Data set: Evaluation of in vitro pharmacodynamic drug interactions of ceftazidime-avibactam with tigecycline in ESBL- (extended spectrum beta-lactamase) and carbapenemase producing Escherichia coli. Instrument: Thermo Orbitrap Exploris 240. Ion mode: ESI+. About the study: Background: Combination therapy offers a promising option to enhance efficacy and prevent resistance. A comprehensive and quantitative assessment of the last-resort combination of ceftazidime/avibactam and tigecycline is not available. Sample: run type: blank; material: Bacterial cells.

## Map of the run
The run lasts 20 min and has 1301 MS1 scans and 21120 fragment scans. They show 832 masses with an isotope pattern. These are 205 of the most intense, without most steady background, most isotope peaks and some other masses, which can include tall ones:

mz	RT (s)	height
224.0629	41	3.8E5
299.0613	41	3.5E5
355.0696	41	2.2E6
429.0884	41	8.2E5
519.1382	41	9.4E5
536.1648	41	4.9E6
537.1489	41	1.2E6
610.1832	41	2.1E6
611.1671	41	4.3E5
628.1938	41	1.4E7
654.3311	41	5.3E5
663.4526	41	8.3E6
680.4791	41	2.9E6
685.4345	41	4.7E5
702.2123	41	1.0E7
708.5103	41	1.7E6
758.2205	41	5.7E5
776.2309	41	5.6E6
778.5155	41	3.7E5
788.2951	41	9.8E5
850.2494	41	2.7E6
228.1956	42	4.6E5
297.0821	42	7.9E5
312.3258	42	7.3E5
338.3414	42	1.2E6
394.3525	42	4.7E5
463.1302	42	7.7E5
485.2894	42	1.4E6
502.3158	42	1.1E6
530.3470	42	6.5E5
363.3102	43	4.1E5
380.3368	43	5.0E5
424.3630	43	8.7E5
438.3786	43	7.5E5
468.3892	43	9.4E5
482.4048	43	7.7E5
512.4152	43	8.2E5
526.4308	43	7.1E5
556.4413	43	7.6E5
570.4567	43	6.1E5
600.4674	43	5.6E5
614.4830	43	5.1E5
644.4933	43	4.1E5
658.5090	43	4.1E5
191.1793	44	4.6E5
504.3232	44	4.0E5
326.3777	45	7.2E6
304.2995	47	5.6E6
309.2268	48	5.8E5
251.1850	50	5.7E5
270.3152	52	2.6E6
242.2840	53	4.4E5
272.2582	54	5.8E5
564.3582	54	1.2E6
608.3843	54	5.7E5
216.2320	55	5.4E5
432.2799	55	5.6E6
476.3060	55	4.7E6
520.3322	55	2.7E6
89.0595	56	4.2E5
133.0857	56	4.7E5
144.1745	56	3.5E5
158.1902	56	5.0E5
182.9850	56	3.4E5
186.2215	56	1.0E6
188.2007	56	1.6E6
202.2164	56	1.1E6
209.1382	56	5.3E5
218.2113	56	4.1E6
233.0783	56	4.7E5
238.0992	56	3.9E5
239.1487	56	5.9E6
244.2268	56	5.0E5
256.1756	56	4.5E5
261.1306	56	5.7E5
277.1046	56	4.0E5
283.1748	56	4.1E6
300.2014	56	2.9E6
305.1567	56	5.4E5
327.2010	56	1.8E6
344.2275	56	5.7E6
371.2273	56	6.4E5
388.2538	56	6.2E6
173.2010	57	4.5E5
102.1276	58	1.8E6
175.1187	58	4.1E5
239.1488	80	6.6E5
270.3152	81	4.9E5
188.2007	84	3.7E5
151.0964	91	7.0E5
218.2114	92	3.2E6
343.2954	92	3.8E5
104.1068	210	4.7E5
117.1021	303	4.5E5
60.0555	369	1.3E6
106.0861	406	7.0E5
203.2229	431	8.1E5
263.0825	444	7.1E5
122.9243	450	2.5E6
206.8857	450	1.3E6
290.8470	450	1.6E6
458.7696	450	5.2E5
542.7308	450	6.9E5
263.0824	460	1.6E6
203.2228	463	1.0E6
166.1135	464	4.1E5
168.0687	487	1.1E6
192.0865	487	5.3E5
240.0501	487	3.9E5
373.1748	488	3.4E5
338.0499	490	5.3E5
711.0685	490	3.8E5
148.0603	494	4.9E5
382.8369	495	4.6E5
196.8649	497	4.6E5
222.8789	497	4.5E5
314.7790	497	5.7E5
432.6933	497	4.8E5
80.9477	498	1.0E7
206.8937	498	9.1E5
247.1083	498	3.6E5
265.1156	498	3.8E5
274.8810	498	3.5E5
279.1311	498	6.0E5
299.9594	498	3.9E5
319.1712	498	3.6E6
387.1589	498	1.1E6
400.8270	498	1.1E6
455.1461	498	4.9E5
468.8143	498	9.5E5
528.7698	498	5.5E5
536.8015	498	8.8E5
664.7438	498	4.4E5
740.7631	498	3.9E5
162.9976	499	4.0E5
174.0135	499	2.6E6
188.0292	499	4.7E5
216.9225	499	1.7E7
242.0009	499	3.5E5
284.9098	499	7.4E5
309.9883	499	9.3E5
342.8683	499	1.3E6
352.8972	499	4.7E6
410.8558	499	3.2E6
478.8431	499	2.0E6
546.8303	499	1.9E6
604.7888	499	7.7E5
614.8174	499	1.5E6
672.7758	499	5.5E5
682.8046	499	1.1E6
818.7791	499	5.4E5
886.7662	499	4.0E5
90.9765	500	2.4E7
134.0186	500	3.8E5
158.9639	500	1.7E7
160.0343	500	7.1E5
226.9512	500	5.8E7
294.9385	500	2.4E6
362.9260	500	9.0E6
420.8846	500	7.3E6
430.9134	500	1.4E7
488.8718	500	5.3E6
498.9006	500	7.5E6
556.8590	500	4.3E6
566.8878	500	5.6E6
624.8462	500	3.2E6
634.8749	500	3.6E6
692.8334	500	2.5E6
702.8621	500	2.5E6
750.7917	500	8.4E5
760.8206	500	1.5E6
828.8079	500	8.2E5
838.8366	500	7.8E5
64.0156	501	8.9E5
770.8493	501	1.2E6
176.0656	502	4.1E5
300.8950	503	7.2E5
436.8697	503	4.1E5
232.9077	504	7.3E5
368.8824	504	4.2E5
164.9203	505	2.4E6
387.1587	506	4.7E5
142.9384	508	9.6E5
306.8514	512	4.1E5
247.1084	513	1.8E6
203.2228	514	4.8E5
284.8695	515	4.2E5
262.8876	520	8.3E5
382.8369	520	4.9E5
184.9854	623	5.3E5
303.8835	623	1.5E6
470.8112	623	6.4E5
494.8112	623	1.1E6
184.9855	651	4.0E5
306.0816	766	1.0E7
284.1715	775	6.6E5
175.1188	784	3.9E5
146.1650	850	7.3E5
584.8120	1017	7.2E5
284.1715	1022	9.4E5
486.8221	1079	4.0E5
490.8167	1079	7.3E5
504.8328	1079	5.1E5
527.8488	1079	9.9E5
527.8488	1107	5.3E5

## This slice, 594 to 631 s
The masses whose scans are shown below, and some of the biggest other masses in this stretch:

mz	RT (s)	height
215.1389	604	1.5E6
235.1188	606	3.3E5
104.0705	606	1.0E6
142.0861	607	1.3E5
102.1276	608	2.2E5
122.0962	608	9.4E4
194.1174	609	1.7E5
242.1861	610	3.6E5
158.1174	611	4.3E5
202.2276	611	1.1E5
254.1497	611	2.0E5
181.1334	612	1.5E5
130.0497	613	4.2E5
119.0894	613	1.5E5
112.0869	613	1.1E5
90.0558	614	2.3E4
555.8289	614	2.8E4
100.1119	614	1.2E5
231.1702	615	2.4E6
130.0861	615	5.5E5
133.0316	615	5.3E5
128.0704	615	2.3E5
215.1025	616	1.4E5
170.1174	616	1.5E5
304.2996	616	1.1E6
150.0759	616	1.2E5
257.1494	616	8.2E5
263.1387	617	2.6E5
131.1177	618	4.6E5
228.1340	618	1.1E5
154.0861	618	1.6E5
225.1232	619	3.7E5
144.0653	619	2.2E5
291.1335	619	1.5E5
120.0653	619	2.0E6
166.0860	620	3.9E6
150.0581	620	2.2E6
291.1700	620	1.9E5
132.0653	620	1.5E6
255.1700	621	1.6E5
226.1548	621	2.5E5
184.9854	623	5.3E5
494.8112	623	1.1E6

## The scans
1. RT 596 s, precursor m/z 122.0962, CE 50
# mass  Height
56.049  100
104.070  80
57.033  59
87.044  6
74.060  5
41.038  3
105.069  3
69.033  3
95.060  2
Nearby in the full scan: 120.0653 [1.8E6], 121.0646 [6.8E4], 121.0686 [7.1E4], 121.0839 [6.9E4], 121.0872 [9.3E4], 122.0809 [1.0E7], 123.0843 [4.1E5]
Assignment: The ion is C8H12N+. The spectrum may be mixed.

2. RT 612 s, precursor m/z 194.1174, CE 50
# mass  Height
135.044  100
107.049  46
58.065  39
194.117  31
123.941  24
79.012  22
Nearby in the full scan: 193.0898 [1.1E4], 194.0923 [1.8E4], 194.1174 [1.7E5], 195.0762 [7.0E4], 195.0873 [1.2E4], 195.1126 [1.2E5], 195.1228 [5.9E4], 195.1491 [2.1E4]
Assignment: Mass differences fit C3H9N to 135.044. By mass alone: 107.049 C7H7O+, 58.065 C3H8N+. No confident formula. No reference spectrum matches.

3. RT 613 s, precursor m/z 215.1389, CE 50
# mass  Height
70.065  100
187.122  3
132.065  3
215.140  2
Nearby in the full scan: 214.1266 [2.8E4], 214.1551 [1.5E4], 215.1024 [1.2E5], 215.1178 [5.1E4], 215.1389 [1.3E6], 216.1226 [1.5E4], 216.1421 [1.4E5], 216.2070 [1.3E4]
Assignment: [M+H]+ of C10H18N2O3; probably H-Pro-Val-OH, CC(C)C(NC(=O)C1CCCN1)C(=O)O or a near isomer. Confidence 0.77. Class: Carboxylic acids and derivatives.
Annotated peaks:
70.065: C4H8N+ loss of C6H11NO3
215.140: C10H19N2O3+ (precursor)

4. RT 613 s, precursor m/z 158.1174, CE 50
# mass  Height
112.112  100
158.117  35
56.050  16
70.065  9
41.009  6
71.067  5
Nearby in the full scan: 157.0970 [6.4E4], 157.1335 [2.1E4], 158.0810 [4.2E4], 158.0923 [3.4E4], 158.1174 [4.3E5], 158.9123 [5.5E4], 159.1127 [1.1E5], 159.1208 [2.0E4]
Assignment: C8H16NO2+; most likely C8H15NO2 as [M+H]+. No structure assigned. Confidence 0.89. Class: Carboxylic acids and derivatives.
Annotated peaks:
56.050: C3H6N+ loss of C5H10O2
70.065: C4H8N+ loss of C4H8O2
112.112: C7H14N+ loss of CH2O2
158.117: C8H16NO2+ (precursor)

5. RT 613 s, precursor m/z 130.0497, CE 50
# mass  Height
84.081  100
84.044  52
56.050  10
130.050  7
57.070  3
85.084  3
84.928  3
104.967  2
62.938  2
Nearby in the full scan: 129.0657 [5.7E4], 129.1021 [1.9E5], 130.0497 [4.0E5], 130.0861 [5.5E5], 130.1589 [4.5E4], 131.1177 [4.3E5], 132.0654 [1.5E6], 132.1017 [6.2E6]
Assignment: The ion is C5H8NO3+. Much of the strong signal is not assigned to this ion. The spectrum may be mixed.

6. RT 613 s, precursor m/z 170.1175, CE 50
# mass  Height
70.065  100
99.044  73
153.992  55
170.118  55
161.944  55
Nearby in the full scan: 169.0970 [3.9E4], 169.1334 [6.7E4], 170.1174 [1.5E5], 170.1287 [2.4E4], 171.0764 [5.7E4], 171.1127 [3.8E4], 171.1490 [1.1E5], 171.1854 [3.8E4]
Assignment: C9H16NO2+; most likely C9H15NO2 as [M+H]+. No structure assigned. Confidence 0.74.
Annotated peaks:
70.065: C4H8N+ loss of C5H8O2
99.044: C5H7O2+ loss of C4H9N
170.118: C9H16NO2+ (precursor)

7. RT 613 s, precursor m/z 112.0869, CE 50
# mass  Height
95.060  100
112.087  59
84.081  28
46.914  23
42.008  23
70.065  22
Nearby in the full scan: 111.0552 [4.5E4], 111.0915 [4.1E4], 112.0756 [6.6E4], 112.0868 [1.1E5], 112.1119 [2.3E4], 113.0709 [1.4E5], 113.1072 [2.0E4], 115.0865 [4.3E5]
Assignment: C5H10N3+; most likely C5H9N3 as [M+H]+. No structure assigned. Confidence 0.75.
Annotated peaks:
70.065: C4H8N+ loss of CH2N2
95.060: C5H7N2+ loss of NH3
112.087: C5H10N3+ (precursor)
Structure candidates for C5H9N3 [M+H]+, most likely first:
Betazole, NCCc1ccn[nH]1, p=0.26
none of these, p=0.74

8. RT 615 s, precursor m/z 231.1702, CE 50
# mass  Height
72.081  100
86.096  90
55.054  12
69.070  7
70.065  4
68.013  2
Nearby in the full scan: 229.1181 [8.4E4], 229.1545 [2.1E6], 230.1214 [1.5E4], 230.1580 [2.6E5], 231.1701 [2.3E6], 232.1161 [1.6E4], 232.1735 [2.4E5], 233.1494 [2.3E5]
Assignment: [M+H]+ of C11H22N2O3; a weak lead is ValylIsoleucine, CCC(C)C(NC(=O)C(N)C(C)C)C(=O)O or something close to it. Confidence 0.55. Class: Carboxylic acids and derivatives.
Annotated peaks:
55.054: C4H7+ loss of C7H16N2O3
69.070: C5H9+ loss of C6H14N2O3
72.081: C4H10N+ loss of C7H13NO3
86.096: C5H12N+ loss of C6H11NO3

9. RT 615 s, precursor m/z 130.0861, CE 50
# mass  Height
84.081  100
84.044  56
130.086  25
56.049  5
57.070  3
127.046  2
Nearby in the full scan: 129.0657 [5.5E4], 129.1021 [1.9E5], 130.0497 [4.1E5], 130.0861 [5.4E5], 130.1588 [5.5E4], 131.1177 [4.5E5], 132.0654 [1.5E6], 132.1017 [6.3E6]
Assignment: Tentatively Pipecolic acid, O=C(O)C1CCCCN1 (C6H11NO2, [M+H]+). Confidence 0.70. Class: Carboxylic acids and derivatives.
Annotated peaks:
56.049: C3H6N+ loss of C3H6O2
84.044: C4H6NO+ loss of C2H6O
84.081: C5H10N+ loss of CH2O2
130.086: C6H12NO2+ (precursor)
Structure candidates for C6H11NO2 [M+H]+, most likely first:
Pipecolic acid, O=C(O)C1CCCCN1, p=0.70
none of these, p=0.30

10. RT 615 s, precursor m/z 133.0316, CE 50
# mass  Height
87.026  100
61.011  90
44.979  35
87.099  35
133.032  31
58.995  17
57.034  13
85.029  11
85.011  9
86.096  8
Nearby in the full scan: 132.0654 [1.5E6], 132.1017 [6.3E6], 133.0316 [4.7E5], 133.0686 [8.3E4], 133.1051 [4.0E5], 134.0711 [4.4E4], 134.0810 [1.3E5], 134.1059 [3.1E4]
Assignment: C5H9O2S+; most likely C5H8O2S as [M+H]+. No structure assigned. Confidence 0.73. The spectrum may be mixed.
Annotated peaks:
44.979: CHS+ loss of C4H8O2
57.034: C3H5O+ loss of C2H4OS
58.995: C2H3S+ loss of C3H6O2
61.011: C2H5S+ loss of C3H4O2
85.011: C4H5S+ loss of CH4O2
85.029: C4H5O2+ loss of CH4S
87.026: C4H7S+ loss of CH2O2
133.032: C5H9O2S+ (precursor)
Structure candidates for C5H8O2S [M+H]+, most likely first:
3-methylsulfanyloxolan-2-one, CSC1CCOC1=O, p=0.19
none of these, p=0.81

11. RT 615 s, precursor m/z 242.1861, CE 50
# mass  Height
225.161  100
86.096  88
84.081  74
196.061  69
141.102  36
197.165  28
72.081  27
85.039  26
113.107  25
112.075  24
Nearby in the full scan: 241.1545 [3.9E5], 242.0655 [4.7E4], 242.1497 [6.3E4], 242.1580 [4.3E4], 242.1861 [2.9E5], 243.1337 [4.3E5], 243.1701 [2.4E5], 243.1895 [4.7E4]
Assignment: C12H24N3O2+; most likely C12H23N3O2 as [M+H]+. No structure assigned. Confidence 0.71.
Annotated peaks:
72.081: C4H10N+ loss of C8H14N2O2
84.081: C5H10N+ loss of C7H14N2O2
85.039: C3H5N2O+ loss of C9H19NO
86.096: C5H12N+ loss of C7H12N2O2
112.075: C6H10NO+ loss of C6H14N2O
113.107: C6H13N2+ loss of C6H11NO2
141.102: C7H13N2O+ loss of C5H11NO
197.165: C11H21N2O+ loss of CH3NO
225.161: C12H21N2O2+ loss of NH3
Structure candidates for C12H23N3O2 [M+H]+, most likely first:
3-(4-aminobutyl)-6-(2-methylpropyl)piperazine-2,5-dione, CC(C)CC1NC(=O)C(CCCCN)NC1=O, p=0.34
3-(4-aminobutyl)-6-[(2S)-butan-2-yl]piperazine-2,5-dione, CCC(C)C1NC(=O)C(CCCCN)NC1=O (in silico), p=0.12
none of these, p=0.54

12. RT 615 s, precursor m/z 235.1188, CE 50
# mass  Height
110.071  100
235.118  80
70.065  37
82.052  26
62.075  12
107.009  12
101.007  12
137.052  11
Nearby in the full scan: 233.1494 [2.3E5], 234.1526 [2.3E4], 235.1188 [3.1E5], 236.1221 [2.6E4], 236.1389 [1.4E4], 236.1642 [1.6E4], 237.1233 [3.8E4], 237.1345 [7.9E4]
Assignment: [M+H]+ of C11H14N4O2, probably Cyclo(his-pro), O=C1C(Cc2cnc[nH]2)N=C(O)C2CCCN12. Confidence 0.82. Class: Carboxylic acids and derivatives.
Annotated peaks:
70.065: C4H8N+ pyrrolinium (proline/pyrrolidine immonium)
110.071: C5H8N3+ histidine immonium
235.118: C11H15N4O2+ (precursor)
Structure candidates for C11H14N4O2 [M+H]+, most likely first:
Cyclo(his-pro), O=C1C(Cc2cnc[nH]2)N=C(O)C2CCCN12, p=0.82
none of these, p=0.18

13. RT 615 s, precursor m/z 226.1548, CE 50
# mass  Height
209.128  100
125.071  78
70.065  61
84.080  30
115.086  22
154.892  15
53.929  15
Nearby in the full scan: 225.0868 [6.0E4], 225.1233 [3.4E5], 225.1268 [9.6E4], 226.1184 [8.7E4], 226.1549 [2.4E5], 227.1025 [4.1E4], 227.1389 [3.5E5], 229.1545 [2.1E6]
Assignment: C11H20N3O2+; most likely C11H19N3O2 as [M+H]+. No structure assigned. Confidence 0.80. Class: Carboxylic acids and derivatives.
Annotated peaks:
70.065: C4H8N+ loss of C7H12N2O2
84.080: C5H10N+ loss of C6H10N2O2
115.086: C5H11N2O+ loss of C6H9NO
125.071: C6H9N2O+ loss of C5H11NO
209.128: C11H17N2O2+ loss of NH3

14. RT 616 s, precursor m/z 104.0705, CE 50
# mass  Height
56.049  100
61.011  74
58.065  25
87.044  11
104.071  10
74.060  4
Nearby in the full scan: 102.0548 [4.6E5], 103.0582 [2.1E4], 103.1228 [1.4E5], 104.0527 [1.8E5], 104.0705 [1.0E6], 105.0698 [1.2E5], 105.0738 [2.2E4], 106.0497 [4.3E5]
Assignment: C4H10NO2+; most likely C4H9NO2 as [M+H]+. No structure assigned. Confidence 0.86.
Annotated peaks:
56.049: C3H6N+ loss of CH4O2
58.065: C3H8N+ loss of CH2O2
74.060: C3H8NO+ loss of CH2O
87.044: C4H7O2+ loss of NH3
104.071: C4H10NO2+ (precursor)
Structure candidates for C4H9NO2 [M+H]+, most likely first:
(3-aminooxetan-3-yl)methanol, NC1(CO)COC1, p=0.11
none of these, p=0.89

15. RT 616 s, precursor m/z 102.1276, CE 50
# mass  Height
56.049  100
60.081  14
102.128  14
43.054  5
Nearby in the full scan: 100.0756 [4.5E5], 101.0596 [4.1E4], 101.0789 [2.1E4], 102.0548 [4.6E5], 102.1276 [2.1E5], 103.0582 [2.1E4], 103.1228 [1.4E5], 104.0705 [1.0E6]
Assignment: C6H16N+; most likely C6H15N as [M+H]+. No structure assigned. The spectrum may be mixed.

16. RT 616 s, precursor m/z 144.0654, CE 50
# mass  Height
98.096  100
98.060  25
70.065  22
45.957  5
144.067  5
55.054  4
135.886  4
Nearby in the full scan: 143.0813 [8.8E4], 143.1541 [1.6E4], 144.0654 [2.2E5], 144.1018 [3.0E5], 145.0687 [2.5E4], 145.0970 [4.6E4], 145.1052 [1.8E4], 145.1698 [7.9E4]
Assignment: C6H10NO3+; most likely C6H9NO3 as [M+H]+. No structure assigned. Much of the strong signal is not assigned to this ion. The spectrum may be mixed.

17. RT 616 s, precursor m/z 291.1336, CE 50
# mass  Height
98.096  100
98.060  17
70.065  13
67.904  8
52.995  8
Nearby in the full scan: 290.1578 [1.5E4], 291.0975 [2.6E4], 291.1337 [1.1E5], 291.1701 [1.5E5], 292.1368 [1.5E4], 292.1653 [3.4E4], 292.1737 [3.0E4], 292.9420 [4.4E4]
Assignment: C15H19N2O4+; most likely C15H18N2O4 as [M+H]+. No structure assigned. Confidence 0.88. The spectrum may be mixed.
Annotated peaks:
70.065: C4H8N+
98.060: C5H8NO+ loss of C10H11NO3
98.096: C6H12N+ loss of C9H7NO4

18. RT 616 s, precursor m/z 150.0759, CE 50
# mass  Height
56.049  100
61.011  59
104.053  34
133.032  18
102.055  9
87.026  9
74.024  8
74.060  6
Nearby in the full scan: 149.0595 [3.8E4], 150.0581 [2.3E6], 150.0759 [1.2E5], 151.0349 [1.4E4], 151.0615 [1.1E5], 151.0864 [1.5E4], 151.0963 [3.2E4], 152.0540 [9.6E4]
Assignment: C5H12NO4+; most likely C5H11NO4 as [M+H]+. No structure assigned. Much of the strong signal is not assigned to this ion. The spectrum may be mixed.

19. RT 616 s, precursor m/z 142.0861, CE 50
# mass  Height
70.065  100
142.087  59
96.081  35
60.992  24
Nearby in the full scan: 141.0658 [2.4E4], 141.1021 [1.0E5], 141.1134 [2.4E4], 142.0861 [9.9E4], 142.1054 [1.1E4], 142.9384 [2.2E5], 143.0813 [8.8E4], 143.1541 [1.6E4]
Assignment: C7H12NO2+; most likely C7H11NO2 as [M+H]+. No structure assigned. Confidence 0.72.
Annotated peaks:
70.065: C4H8N+ loss of C3H4O2
96.081: C6H10N+ loss of CH2O2
142.087: C7H12NO2+ (precursor)

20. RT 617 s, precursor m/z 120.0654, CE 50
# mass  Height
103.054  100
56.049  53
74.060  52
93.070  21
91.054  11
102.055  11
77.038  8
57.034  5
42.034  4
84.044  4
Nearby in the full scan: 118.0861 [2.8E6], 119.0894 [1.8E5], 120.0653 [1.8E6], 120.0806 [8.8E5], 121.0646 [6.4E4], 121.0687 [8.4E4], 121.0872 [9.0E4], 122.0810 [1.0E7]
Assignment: The ion is C4H10NO3+.

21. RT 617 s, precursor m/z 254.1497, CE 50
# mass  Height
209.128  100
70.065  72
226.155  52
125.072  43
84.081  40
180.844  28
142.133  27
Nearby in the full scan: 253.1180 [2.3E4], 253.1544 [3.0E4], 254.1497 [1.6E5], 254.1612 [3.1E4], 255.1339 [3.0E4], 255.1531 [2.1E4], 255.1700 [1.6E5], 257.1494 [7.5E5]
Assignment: The ion is C12H20N3O3+. Confidence 0.92. Class: Carboxylic acids and derivatives.
Annotated peaks:
70.065: C4H8N+ loss of C8H12N2O3
84.081: C5H10N+ loss of C7H10N2O3
125.072: C6H9N2O+ loss of C6H11NO2
209.128: C11H17N2O2+ loss of CH3NO
226.155: C11H20N3O2+ loss of CO

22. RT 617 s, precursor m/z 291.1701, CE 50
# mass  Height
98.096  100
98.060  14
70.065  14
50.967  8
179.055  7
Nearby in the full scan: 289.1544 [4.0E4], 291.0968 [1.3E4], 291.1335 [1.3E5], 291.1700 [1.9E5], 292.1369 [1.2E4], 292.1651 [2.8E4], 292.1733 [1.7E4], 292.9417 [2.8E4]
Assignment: [M+H]+ of C16H22N2O3; a weak lead is ethyl piperidinoacetylaminobenzoate, CCOC(=O)c1ccc(NC(=O)CN2CCCCC2)cc1 or something close to it. Confidence 0.52. Class: Benzene and substituted derivatives.
Annotated peaks:
70.065: C4H8N+
98.060: C5H8NO+ loss of C11H15NO2
98.096: C6H12N+ loss of C10H11NO3
Structure candidates for C16H22N2O3 [M+H]+, most likely first:
ethyl piperidinoacetylaminobenzoate, CCOC(=O)c1ccc(NC(=O)CN2CCCCC2)cc1, p=0.38
CN1CCCCC1C(=O)NC(Cc1ccccc1)C(=O)O, p=0.05
none of these, p=0.57

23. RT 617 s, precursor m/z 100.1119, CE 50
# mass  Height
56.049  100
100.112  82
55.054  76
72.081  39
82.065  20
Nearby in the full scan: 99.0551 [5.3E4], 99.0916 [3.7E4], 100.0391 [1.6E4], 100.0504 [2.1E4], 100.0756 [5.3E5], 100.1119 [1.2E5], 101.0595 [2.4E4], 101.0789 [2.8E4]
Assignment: C6H14N+; most likely C6H13N as [M+H]+. No structure assigned. Confidence 0.98.
Annotated peaks:
55.054: C4H7+ loss of C2H7N
56.049: C3H6N+ loss of C3H8
72.081: C4H10N+ loss of C2H4
100.112: C6H14N+ (precursor)
Structure candidates for C6H13N [M+H]+, most likely first:
Cyclohexylamine, NC1CCCCC1, p=0.10
4-Methylpiperidine, CC1CCNCC1, p=0.08
Hexamethyleneimine, C1CCCNCC1, p=0.03
none of these, p=0.79

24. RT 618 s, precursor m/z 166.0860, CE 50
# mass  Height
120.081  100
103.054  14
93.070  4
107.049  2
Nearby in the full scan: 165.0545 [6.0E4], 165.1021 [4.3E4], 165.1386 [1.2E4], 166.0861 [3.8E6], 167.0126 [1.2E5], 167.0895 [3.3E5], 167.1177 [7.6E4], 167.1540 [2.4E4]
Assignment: Level 2: Phenylalanine | C9H11NO2 | [M+H]+ | NC(Cc1ccccc1)C(=O)O. Belongs to Organic acids and derivatives / Carboxylic acids and derivatives.
Annotated peaks:
93.070: C7H9+ loss of C2H3NO2
103.054: C8H7+ loss of CH5NO2
107.049: C7H7O+ loss of C2H5NO
120.081: C8H10N+ loss of CH2O2

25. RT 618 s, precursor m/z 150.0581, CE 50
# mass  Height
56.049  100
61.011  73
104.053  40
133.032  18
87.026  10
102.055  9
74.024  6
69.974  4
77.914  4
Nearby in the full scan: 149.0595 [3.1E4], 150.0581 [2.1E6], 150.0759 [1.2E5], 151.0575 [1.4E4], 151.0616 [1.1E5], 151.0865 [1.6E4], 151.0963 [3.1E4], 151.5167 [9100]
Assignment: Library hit: Methionine; C5H11NO2S; [M+H]+; CSCCC(N)C(=O)O. (Organic acids and derivatives / Carboxylic acids and derivatives).
Annotated peaks:
56.049: C3H6N+ loss of C2H6O2S
61.011: C2H5S+ loss of C3H7NO2
74.024: C2H4NO2+ loss of C3H8S
87.026: C4H7S+ loss of CH5NO2
102.055: C4H8NO2+ loss of CH4S
104.053: C4H10NS+ loss of CH2O2
133.032: C5H9O2S+ loss of NH3

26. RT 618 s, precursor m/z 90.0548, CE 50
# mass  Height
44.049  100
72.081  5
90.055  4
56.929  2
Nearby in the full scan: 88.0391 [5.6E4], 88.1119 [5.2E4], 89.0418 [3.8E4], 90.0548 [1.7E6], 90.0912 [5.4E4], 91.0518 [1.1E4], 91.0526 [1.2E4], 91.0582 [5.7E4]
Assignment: Tentatively Alanine, CC(N)C(=O)O (C3H7NO2, [M+H]+). Confidence 0.51. Class: Carboxylic acids and derivatives.
Annotated peaks:
44.049: C2H6N+ loss of CH2O2
90.055: C3H8NO2+ (precursor)
Structure candidates for C3H7NO2 [M+H]+, most likely first:
Alanine, CC(N)C(=O)O, p=0.51
Sarcosine, CNCC(=O)O, p=0.13
none of these, p=0.36

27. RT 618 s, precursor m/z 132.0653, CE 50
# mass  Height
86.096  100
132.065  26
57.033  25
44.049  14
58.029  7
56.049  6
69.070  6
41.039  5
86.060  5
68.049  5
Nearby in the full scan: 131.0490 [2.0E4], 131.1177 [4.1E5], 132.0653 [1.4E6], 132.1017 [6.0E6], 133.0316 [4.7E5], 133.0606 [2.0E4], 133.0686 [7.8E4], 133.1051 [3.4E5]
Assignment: The ion is C5H10NO3+. Much of the strong signal is not assigned to this ion. The spectrum may be mixed.

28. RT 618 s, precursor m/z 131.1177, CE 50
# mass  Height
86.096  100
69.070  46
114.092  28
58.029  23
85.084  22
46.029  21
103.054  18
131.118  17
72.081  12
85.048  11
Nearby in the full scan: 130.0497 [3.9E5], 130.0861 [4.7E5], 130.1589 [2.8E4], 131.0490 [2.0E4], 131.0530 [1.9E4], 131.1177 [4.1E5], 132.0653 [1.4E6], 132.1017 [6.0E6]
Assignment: C6H15N2O+; most likely C6H14N2O as [M+H]+. No structure assigned. Confidence 0.97. Class: Carboxylic acids and derivatives.
Annotated peaks:
46.029: CH4NO+ loss of C5H11N
58.029: C2H4NO+ loss of C4H11N
69.070: C5H9+ loss of CH6N2O
72.081: C4H10N+ loss of C2H5NO
86.096: C5H12N+ loss of CH3NO
114.092: C6H12NO+ loss of NH3
131.118: C6H15N2O+ (precursor)
Structure candidates for C6H14N2O [M+H]+, most likely first:
N-(5-aminopentyl)formamide, NCCCCCNC=O, p=0.45
none of these, p=0.55

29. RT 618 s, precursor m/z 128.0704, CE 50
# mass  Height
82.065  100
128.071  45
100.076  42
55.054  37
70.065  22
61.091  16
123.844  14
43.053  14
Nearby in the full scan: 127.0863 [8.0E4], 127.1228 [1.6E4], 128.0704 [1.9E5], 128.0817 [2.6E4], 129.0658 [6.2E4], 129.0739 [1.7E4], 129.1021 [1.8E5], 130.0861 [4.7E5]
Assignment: The ion is C6H10NO2+. Confidence 1.00.
Annotated peaks:
43.053: C3H7+ loss of C3H3NO2
55.054: C4H7+ loss of C2H3NO2
70.065: C4H8N+ loss of C2H2O2
82.065: C5H8N+ loss of CH2O2
100.076: C5H10NO+ loss of CO
128.071: C6H10NO2+ (precursor)

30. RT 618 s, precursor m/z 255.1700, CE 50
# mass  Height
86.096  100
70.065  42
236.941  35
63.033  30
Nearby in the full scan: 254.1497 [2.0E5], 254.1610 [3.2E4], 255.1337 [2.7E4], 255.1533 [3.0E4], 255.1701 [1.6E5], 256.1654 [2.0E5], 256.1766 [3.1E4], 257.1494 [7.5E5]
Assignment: Best ion formula, uncertain: C13H23N2O3+. Confidence 0.72.
Annotated peaks:
70.065: C4H8N+ loss of C9H15NO3
86.096: C5H12N+ loss of C8H11NO3

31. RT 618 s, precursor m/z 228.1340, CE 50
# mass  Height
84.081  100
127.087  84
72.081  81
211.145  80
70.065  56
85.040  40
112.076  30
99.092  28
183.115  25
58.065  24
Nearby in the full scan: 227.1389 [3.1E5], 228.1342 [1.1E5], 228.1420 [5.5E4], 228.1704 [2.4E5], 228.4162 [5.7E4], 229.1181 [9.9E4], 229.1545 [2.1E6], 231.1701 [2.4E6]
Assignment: The ion is C10H18N3O3+. Another ion of the same compound would help confirm this. Confidence 0.97.
Annotated peaks:
58.065: C3H8N+ loss of C7H10N2O3
70.065: C4H8N+ loss of C6H10N2O3
72.081: C4H10N+ loss of C6H8N2O3
84.081: C5H10N+ loss of C5H8N2O3
85.040: C3H5N2O+ loss of C7H13NO2
99.092: C5H11N2+ loss of C5H7NO3
112.076: C6H10NO+ loss of C4H8N2O2
127.087: C6H11N2O+ loss of C4H7NO2

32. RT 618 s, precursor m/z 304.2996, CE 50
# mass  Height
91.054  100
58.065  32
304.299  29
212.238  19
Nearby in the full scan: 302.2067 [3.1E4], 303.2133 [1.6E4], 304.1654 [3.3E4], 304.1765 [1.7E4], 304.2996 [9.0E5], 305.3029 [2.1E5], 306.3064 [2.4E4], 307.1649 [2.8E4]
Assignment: Benzododecinium, CCCCCCCCCCCC[N+](C)(C)Cc1ccccc1 or a close isomer (C21H38N, [M]+). Confidence 0.97. Class: Benzene and substituted derivatives.
Annotated peaks:
58.065: C3H8N+
91.054: C7H7+
212.238: C14H30N+ loss of C7H8
304.299: C21H38N+ (precursor)

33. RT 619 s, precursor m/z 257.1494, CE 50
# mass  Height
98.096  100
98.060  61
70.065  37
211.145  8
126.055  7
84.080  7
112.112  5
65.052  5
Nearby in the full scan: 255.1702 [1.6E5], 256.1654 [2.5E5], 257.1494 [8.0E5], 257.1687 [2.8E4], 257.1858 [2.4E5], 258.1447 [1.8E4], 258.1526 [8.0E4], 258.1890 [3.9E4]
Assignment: C12H21N2O4+; most likely C12H20N2O4 as [M+H]+. No structure assigned. Confidence 0.76. Class: Carboxylic acids and derivatives.
Annotated peaks:
70.065: C4H8N+ loss of C8H13NO4
84.080: C5H10N+ loss of C7H11NO4
98.060: C5H8NO+ loss of C7H13NO3
98.096: C6H12N+ loss of C6H9NO4
112.112: C7H14N+ loss of C5H7NO4
126.055: C6H8NO2+ loss of C6H13NO2
211.145: C11H19N2O2+ loss of CH2O2
Structure candidates for C12H20N2O4 [M+H]+, most likely first:
CCC(C)C(NC(=O)CN1CCCC1=O)C(=O)O, p=0.10
CC(C)CC(NC(=O)C1CCCN1C=O)C(=O)O (in silico), p=0.06
CCC(C)C(NC(=O)C1CCCN1C=O)C(=O)O (in silico), p=0.05
CC(C)CC(NC(=O)CN1CCCC1=O)C(=O)O, p=0.03
none of these, p=0.76

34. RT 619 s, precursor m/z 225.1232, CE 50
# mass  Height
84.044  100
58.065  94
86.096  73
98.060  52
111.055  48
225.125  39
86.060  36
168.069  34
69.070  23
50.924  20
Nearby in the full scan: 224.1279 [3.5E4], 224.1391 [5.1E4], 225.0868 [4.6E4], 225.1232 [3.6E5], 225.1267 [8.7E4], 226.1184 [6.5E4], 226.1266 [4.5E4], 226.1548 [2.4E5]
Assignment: The ion is C11H17N2O3+. Confidence 0.99.
Annotated peaks:
58.065: C3H8N+ loss of C8H9NO3
69.070: C5H9+ loss of C6H8N2O3
84.044: C4H6NO+ loss of C7H11NO2
86.060: C4H8NO+ loss of C7H9NO2
86.096: C5H12N+ loss of C6H5NO3
98.060: C5H8NO+ loss of C6H9NO2
111.055: C5H7N2O+ loss of C6H10O2
225.125: C11H17N2O3+ (precursor)

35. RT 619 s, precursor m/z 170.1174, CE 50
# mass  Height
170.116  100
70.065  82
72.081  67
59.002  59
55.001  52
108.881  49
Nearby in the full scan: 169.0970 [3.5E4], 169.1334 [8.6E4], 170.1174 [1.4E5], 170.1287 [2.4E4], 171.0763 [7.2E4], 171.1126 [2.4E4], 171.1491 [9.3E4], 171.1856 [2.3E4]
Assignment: The ion is C9H16NO2+.

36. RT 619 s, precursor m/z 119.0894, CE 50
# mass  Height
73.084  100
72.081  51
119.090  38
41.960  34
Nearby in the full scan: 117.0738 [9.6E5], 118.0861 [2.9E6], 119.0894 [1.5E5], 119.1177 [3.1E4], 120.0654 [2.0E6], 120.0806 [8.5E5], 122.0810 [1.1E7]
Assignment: The ion is C5H12NO2+. What was isolated is the M+1 isotope of that ion.

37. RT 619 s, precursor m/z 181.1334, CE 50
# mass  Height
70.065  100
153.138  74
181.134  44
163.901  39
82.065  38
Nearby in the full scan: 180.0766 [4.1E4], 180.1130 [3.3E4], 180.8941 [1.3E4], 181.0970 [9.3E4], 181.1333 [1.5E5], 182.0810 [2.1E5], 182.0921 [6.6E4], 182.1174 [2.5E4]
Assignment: The ion is C10H17N2O+. Confidence 0.98.
Annotated peaks:
70.065: C4H8N+ loss of C6H9NO
82.065: C5H8N+ loss of C5H9NO
153.138: C9H17N2+ loss of CO
181.134: C10H17N2O+ (precursor)
Structure candidates, most likely first:
CC(C)C1NC(O)C2CCCN2C1=O as [M+H-H2O]+, p=0.05
2-(3,4-dihydro-2H-pyrrol-4-yl)piperidine-1-carbaldehyde, O=CN1CCCCC1C1C=NCC1 as [M+H]+, p=0.05
Smipine, O=CN1CCCCC1C1=NCCC1 as [M+H]+, p=0.04
none of these, p=0.86

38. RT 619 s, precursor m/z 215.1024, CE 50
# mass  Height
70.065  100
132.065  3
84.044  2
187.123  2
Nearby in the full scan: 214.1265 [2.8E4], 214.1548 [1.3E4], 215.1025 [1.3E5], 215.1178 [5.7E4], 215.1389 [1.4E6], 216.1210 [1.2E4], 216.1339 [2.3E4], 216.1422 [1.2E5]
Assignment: C9H15N2O4+; most likely C9H14N2O4 as [M+H]+. No structure assigned. Confidence 0.77. Class: Carboxylic acids and derivatives. The spectrum may be mixed.
Annotated peaks:
70.065: C4H8N+ loss of C5H7NO4

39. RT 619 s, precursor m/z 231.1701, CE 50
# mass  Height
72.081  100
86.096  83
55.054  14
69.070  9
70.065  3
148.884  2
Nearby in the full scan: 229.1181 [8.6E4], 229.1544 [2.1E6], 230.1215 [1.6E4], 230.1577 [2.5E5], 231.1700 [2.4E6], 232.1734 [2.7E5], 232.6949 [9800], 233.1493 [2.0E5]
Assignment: [M+H]+ of C11H22N2O3; a weak lead is ValylIsoleucine, CCC(C)C(NC(=O)C(N)C(C)C)C(=O)O or something close to it. Confidence 0.55. Class: Carboxylic acids and derivatives.
Annotated peaks:
55.054: C4H7+ loss of C7H16N2O3
69.070: C5H9+ loss of C6H14N2O3
72.081: C4H10N+ loss of C7H13NO3
86.096: C5H12N+ loss of C6H11NO3

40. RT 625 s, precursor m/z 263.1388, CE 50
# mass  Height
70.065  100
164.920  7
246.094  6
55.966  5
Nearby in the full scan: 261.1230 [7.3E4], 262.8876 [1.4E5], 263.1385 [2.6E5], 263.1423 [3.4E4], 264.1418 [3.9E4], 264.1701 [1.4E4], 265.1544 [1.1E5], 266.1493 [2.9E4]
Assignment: Best ion formula, uncertain: C14H19N2O3+. Confidence 0.63.
Annotated peaks:
70.065: C4H8N+ loss of C10H11NO3

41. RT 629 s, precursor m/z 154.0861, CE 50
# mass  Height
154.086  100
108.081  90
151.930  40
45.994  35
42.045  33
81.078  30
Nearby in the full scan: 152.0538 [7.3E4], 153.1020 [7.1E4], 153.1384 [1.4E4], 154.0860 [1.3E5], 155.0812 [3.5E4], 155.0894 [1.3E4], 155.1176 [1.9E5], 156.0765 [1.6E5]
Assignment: The ion is C8H12NO2+. Confidence 0.98.
Annotated peaks:
108.081: C7H10N+ loss of CH2O2
154.086: C8H12NO2+ (precursor)

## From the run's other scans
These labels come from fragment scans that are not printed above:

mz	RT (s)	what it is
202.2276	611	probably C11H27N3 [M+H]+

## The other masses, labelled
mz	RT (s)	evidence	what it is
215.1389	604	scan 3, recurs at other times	likely H-Pro-Val-OH or an isomer, C10H18N2O3 [M+H]+ (perhaps background, or a peak's tail)
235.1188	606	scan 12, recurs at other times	likely Cyclo(his-pro), C11H14N4O2 [M+H]+ (perhaps background, or a peak's tail)
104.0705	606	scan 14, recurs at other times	probably C4H9NO2 [M+H]+ (perhaps background, or a peak's tail)
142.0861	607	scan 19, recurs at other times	probably C7H11NO2 [M+H]+ (perhaps background, or a peak's tail)
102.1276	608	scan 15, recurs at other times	probably C6H15N [M+H]+ (the spectrum may be mixed) (perhaps background, or a peak's tail)
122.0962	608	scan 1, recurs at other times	probably C8H12N+ (the spectrum may be mixed) (perhaps background, or a peak's tail)
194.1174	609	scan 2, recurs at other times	unlabelled (perhaps background, or a peak's tail)
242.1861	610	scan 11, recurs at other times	probably C12H23N3O2 [M+H]+ (perhaps background, or a peak's tail)
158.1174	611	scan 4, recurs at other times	probably C8H15NO2 [M+H]+ (perhaps background, or a peak's tail)
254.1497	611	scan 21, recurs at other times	C12H20N3O3+ (perhaps background, or a peak's tail)
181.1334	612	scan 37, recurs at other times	C10H17N2O+ (perhaps background, or a peak's tail)
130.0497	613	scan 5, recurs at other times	probably C5H8NO3+ (the spectrum may be mixed) (perhaps background, or a peak's tail)
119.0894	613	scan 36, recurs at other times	perhaps an isotope peak of C5H12NO2+ (perhaps background, or a peak's tail)
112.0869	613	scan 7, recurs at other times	probably C5H9N3 [M+H]+ (perhaps background, or a peak's tail)
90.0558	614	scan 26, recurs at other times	tentatively Alanine, C3H7NO2 [M+H]+ (perhaps background, or a peak's tail)
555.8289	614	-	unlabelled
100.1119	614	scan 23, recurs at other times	probably C6H13N [M+H]+ (perhaps background, or a peak's tail)
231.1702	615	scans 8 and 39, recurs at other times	tentatively ValylIsoleucine or an isomer, C11H22N2O3 [M+H]+ (perhaps background, or a peak's tail)
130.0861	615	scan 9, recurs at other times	tentatively Pipecolic acid, C6H11NO2 [M+H]+ (perhaps background, or a peak's tail)
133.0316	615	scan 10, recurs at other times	probably C5H8O2S [M+H]+ (the spectrum may be mixed) (perhaps background, or a peak's tail)
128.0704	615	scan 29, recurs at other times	C6H10NO2+ (perhaps background, or a peak's tail)
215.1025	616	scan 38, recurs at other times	probably C9H14N2O4 [M+H]+ (the spectrum may be mixed) (perhaps background, or a peak's tail)
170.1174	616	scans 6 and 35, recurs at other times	probably C9H15NO2 [M+H]+ (perhaps background, or a peak's tail)
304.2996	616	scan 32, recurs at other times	Benzododecinium or an isomer, C21H38N [M]+, usually a lab contaminant (perhaps background, or a peak's tail)
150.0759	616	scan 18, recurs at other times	probably C5H11NO4 [M+H]+ (the spectrum may be mixed) (perhaps background, or a peak's tail)
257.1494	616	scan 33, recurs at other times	probably C12H20N2O4 [M+H]+ (perhaps background, or a peak's tail)
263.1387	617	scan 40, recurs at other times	tentatively C14H19N2O3+ (perhaps background, or a peak's tail)
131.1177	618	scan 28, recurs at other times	probably C6H14N2O [M+H]+ (perhaps background, or a peak's tail)
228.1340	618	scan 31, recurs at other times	probably C10H18N3O3+ (perhaps background, or a peak's tail)
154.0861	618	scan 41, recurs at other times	C8H12NO2+ (perhaps background, or a peak's tail)
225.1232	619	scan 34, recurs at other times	C11H17N2O3+ (perhaps background, or a peak's tail)
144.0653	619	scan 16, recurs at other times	probably C6H9NO3 [M+H]+ (the spectrum may be mixed) (perhaps background, or a peak's tail)
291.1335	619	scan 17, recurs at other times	probably C15H18N2O4 [M+H]+ (the spectrum may be mixed) (perhaps background, or a peak's tail)
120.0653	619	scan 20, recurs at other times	probably C4H10NO3+ (perhaps background, or a peak's tail)
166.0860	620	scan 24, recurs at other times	putatively Phenylalanine, C9H11NO2 [M+H]+ (perhaps background, or a peak's tail)
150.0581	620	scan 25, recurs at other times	putatively Methionine, C5H11NO2S [M+H]+ (perhaps background, or a peak's tail)
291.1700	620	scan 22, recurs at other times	tentatively ethyl piperidinoacetylaminobenzoate or an isomer, C16H22N2O3 [M+H]+ (perhaps background, or a peak's tail)
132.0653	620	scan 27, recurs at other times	probably C5H10NO3+ (the spectrum may be mixed) (perhaps background, or a peak's tail)
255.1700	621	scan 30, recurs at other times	tentatively C13H23N2O3+ (perhaps background, or a peak's tail)
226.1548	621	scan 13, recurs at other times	probably C11H19N3O2 [M+H]+ (perhaps background, or a peak's tail)
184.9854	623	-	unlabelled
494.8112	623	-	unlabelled